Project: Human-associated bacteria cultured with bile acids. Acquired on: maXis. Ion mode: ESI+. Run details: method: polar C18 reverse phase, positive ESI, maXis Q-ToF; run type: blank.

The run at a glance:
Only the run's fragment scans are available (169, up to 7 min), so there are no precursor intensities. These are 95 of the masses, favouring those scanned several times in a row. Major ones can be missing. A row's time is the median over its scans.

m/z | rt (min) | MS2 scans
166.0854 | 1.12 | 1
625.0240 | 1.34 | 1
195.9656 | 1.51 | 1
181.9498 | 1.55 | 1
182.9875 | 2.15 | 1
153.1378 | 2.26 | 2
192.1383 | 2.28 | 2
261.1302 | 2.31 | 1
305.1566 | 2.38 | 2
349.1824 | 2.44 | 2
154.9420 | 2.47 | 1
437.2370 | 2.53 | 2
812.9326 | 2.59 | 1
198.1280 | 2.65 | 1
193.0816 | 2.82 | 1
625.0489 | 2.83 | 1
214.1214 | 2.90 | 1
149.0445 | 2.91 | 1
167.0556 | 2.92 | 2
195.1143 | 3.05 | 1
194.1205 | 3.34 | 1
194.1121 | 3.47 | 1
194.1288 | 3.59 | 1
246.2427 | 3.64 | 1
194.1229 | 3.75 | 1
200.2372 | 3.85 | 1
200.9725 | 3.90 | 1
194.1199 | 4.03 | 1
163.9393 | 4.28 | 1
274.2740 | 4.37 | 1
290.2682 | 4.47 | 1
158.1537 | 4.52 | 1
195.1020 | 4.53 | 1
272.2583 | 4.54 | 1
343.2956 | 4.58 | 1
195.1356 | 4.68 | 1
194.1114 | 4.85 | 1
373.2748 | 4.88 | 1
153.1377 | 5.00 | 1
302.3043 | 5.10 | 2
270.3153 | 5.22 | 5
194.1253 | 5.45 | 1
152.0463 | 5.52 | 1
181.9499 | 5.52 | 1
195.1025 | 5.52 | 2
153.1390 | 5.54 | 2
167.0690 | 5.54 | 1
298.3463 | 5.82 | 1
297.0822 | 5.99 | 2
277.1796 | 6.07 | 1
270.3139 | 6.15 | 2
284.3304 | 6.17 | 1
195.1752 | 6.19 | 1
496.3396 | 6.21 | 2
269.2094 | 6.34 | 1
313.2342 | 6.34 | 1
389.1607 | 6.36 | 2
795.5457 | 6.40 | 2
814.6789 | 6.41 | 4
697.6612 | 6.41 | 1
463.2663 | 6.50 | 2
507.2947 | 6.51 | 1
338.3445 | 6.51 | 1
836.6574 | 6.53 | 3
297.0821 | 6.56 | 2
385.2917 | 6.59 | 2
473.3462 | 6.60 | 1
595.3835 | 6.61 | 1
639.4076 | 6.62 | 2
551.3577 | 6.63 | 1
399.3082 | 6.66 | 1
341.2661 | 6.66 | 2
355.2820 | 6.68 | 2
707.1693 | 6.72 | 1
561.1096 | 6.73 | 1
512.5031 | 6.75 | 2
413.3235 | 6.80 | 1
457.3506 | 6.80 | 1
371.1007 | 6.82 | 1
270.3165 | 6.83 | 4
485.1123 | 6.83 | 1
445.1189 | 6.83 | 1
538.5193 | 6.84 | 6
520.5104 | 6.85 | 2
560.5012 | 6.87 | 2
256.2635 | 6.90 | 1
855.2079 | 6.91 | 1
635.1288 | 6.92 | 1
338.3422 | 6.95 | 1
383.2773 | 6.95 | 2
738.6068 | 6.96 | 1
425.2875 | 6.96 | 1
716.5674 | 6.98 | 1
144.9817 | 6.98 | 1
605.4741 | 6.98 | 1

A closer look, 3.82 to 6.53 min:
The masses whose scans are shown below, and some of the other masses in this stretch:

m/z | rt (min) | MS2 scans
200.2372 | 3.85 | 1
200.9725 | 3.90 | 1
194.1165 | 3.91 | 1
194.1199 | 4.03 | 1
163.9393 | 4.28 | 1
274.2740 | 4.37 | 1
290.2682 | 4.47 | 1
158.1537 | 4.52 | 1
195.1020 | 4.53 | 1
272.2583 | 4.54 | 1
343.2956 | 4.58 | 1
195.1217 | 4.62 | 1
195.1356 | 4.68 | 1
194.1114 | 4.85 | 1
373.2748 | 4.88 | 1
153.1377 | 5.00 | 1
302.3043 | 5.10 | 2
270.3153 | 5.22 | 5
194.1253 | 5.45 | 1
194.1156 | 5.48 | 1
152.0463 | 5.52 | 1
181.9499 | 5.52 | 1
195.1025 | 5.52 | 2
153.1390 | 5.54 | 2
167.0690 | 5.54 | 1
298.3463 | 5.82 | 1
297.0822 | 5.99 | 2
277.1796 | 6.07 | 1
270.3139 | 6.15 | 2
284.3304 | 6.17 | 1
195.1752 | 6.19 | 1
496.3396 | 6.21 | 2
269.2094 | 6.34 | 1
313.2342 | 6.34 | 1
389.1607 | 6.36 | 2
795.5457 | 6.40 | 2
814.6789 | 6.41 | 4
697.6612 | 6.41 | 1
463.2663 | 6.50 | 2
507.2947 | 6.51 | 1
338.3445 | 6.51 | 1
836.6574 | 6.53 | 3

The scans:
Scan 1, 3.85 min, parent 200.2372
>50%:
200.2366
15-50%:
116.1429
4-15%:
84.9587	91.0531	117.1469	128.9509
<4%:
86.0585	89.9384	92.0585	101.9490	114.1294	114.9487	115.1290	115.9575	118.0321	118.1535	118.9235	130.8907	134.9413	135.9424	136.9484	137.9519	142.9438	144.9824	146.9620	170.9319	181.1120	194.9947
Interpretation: Ion formula C13H30N+; adduct and structure open.

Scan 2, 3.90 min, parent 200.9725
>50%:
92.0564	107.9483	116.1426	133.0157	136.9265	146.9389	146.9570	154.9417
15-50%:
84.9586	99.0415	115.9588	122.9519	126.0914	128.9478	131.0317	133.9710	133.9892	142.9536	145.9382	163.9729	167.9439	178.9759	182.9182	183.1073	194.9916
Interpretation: Likely inorganic or metal-containing ion. Confidence 0.65.

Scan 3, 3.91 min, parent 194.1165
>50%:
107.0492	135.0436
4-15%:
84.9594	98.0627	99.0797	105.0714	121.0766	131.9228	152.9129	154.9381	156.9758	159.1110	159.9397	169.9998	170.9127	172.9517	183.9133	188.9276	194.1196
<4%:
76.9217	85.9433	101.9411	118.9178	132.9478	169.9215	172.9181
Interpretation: Ion formula C11H16NO2+; adduct and structure open. This scan alone may not settle the call. Confidence 0.97.
Annotated peaks: 99.0797 = C6H11O+ loss of C5H5NO; 107.0492 = C7H7O+ loss of C4H9NO; 135.0436 = C8H7O2+ loss of C3H9N; 194.1196 = C11H16NO2+ (precursor)
Chance of each structure for C11H16NO2 [M]+: 24% (4-carboxyphenyl)methyl-trimethylazanium, C[N+](C)(C)Cc1ccc(C(=O)O)cc1; 76% something else

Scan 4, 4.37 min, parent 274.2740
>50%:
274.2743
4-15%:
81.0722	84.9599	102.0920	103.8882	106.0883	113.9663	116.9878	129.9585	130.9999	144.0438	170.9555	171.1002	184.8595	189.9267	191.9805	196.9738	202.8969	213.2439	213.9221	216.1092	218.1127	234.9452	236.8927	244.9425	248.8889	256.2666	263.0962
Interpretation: Ion formula probably C16H36NO2+.

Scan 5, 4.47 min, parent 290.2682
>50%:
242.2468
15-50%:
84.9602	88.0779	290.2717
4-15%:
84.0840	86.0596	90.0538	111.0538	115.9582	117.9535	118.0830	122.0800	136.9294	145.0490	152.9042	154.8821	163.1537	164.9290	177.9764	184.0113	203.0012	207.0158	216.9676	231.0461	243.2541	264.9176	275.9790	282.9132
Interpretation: Ion formula C16H36NO3+; adduct and structure open. This scan alone may not settle the call. Confidence 0.95.
Annotated peaks: 86.0596 = C4H8NO+; 242.2468 = C15H32NO+ loss of CH4O2; 290.2717 = C16H36NO3+ (precursor)

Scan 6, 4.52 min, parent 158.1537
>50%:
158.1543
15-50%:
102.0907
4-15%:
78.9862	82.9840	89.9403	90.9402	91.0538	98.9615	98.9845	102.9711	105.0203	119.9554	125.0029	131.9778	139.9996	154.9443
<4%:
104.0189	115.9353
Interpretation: Ion C9H20NO+, likely [M+H]+ of C9H19NO; structure open.

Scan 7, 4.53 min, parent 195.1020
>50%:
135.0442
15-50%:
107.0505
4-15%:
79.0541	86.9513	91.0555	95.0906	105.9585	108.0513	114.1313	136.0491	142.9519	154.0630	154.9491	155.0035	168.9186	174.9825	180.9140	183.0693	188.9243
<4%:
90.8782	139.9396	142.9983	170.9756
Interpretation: Ion C11H15O3+, likely [M+H]+ of C11H14O3; structure open. This scan alone may not settle the call. Confidence 0.74.
Annotated peaks: 79.0541 = C6H7+ loss of C5H8O3; 135.0442 = C8H7O2+ loss of C3H8O

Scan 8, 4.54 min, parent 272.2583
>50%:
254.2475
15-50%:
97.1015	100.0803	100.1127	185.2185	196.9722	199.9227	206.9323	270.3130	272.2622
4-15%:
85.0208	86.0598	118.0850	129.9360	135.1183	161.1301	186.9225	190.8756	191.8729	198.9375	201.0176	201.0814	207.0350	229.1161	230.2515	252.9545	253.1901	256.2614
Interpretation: Ion formula C16H34NO2+; adduct and structure open. Some main peaks are unassigned, so the spectrum may be mixed.

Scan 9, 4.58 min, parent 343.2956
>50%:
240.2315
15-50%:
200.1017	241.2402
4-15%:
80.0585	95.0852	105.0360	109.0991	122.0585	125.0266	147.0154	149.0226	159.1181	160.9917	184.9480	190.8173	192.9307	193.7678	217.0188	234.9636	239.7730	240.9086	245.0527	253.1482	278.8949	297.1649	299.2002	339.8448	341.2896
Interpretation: Ion formula C19H39N2O3+; adduct and structure open.

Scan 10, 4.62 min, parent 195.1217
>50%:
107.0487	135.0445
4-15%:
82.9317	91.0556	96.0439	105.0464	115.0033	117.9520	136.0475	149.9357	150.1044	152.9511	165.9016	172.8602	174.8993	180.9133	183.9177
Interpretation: Ion formula probably C11H16NO2+. What was isolated is the M+1 isotope of that ion. Confidence 0.83.

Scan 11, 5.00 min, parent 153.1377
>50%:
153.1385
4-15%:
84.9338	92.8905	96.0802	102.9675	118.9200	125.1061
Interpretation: Ion formula probably C9H17N2+. This scan alone may not settle the call.

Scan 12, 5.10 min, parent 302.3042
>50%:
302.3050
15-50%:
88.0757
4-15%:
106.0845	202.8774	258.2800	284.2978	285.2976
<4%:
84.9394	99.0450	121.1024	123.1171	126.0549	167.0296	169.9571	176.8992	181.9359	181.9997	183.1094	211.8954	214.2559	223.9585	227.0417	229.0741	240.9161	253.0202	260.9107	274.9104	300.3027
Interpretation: Ion formula probably C18H40NO2+.

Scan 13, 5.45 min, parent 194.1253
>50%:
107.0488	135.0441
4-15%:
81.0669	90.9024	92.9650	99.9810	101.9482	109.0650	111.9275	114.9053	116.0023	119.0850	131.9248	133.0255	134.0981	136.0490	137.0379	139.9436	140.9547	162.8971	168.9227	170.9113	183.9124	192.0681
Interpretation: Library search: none. No confident formula.

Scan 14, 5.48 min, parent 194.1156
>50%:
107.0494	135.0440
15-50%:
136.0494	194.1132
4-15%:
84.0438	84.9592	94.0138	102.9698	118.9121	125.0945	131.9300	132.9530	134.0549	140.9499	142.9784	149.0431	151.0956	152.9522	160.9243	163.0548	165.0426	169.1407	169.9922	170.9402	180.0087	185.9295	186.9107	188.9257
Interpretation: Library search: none. No confident formula. By mass alone: 84.0438 C4H6NO+.

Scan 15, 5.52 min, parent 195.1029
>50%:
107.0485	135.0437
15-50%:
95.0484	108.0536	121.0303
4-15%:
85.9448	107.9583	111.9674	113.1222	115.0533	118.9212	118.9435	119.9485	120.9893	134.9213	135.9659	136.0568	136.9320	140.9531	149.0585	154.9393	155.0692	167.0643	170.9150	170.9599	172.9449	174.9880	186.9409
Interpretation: Ion C11H15O3+, likely [M+H]+ of C11H14O3; structure open. This scan alone may not settle the call. Confidence 0.75.
Annotated peaks: 95.0484 = C6H7O+ loss of C5H8O2; 107.0485 = C7H7O+ loss of C4H8O2; 115.0533 = C9H7+; 135.0437 = C8H7O2+ loss of C3H8O

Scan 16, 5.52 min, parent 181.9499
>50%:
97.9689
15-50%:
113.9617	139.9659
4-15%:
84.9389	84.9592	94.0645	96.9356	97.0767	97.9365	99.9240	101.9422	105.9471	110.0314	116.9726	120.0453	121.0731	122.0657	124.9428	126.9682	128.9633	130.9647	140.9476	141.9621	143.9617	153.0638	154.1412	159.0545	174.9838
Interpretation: Likely inorganic or metal-containing ion. Confidence 0.65.

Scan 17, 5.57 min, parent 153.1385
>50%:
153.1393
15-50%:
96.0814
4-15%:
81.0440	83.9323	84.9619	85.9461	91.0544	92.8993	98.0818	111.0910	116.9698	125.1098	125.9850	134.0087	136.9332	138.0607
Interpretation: Ion formula C9H17N2+; adduct and structure open.

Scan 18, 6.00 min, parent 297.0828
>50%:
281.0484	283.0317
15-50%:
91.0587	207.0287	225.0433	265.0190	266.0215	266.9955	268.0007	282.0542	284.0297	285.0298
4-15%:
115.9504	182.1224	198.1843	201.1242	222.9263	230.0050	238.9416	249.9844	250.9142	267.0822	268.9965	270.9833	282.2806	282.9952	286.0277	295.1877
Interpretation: Likely siloxane background ion. This scan alone may not settle the call. Confidence 0.93.

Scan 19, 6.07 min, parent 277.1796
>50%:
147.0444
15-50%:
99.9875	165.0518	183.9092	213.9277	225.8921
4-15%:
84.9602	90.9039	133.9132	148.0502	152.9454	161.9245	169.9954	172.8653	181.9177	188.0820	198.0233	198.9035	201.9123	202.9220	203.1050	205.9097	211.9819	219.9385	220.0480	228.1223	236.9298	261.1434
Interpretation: Ion formula probably C17H25O3+. Some main peaks are unassigned, so the spectrum may be mixed.

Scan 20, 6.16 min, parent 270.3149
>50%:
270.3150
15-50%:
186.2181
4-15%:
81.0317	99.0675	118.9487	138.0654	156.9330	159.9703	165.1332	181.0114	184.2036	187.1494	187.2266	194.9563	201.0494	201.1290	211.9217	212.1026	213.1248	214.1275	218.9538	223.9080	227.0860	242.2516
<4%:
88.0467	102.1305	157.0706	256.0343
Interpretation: Ion formula probably C18H40N+.

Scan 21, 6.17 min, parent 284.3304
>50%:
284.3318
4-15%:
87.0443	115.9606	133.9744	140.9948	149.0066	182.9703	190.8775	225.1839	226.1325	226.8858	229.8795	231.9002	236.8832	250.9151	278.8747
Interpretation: Ion formula probably C19H42N+. This scan alone may not settle the call.

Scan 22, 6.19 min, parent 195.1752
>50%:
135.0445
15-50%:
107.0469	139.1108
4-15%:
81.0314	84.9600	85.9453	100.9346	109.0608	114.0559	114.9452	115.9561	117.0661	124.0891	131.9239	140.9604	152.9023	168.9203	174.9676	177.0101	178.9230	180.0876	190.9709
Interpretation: Ion formula C13H23O+; adduct and structure open. This scan alone may not settle the call. Some main peaks are unassigned, so the spectrum may be mixed.

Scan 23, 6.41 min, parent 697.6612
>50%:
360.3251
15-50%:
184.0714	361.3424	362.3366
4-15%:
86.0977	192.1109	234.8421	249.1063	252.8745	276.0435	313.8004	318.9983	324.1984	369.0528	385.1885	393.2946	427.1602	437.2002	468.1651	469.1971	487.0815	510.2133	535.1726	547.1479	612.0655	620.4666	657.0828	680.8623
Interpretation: Ion formula probably C44H86N2NaO2+. This scan alone may not settle the call. Confidence 0.81.
Annotated peaks: 361.3424 = C23H46NaO+

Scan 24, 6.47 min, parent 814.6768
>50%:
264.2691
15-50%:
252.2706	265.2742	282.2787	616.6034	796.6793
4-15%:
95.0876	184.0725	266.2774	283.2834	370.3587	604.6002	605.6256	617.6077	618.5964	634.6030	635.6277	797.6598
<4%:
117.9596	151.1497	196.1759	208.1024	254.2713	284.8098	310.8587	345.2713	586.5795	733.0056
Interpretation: Likely the lipid HexCer 41:1;O3 (C47H91NO9, [M+H]+). Confidence 0.74.
Annotated peaks: 264.2691 = C18H34N+; 282.2787 = C18H36NO+; 604.6002 = C40H78NO2+; 605.6256 = C41H81O2+; 616.6034 = C41H78NO2+ loss of C6H14O7; 618.5964 = C44H76N+; 634.6030 = C45H78O+•

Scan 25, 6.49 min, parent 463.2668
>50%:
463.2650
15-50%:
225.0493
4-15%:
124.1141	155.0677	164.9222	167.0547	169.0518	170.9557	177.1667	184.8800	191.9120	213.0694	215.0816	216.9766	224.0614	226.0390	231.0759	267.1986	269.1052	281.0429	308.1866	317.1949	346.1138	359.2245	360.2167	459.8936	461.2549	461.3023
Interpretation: Ion formula probably C24H40NaO7+. This scan alone may not settle the call.

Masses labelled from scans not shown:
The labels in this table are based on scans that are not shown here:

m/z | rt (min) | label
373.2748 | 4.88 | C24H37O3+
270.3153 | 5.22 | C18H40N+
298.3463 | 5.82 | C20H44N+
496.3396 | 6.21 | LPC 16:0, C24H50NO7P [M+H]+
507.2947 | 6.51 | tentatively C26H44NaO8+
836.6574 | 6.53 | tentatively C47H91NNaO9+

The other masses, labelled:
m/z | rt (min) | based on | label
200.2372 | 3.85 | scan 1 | probably C13H30N+
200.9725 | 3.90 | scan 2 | probably an inorganic or metal-containing ion
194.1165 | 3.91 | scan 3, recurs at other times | probably C11H16NO2+ (perhaps background, or a peak's tail)
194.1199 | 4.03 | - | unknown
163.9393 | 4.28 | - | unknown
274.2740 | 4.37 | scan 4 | tentatively C16H36NO2+
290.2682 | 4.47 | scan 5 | probably C16H36NO3+
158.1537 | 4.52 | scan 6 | probably C9H19NO [M+H]+
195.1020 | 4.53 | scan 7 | probably C11H14O3 [M+H]+
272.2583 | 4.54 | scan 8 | probably C16H34NO2+ (the spectrum may be mixed)
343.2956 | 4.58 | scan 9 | probably C19H39N2O3+
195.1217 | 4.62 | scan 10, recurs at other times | perhaps an isotope peak of C11H16NO2+ (perhaps background, or a peak's tail)
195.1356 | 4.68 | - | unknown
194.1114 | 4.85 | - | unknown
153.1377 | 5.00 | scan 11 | tentatively C9H17N2+
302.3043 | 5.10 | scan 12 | tentatively C18H40NO2+
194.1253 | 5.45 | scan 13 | unknown
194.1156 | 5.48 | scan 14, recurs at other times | unknown (perhaps background, or a peak's tail)
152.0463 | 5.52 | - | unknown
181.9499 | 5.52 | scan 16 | probably an inorganic or metal-containing ion
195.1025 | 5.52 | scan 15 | probably C11H14O3 [M+H]+
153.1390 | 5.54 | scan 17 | probably C9H17N2+
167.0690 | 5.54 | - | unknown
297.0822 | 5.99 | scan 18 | probably a siloxane background ion
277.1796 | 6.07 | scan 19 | tentatively C17H25O3+ (the spectrum may be mixed)
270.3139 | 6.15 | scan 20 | tentatively C18H40N+
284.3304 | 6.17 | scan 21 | tentatively C19H42N+
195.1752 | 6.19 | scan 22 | probably C13H23O+ (the spectrum may be mixed)
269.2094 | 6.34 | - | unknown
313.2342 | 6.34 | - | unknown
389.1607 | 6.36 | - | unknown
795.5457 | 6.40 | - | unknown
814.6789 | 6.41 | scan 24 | likely HexCer 41:1;O3, C47H91NO9 [M+H]+
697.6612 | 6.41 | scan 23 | tentatively C44H86N2NaO2+
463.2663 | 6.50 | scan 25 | tentatively C24H40NaO7+
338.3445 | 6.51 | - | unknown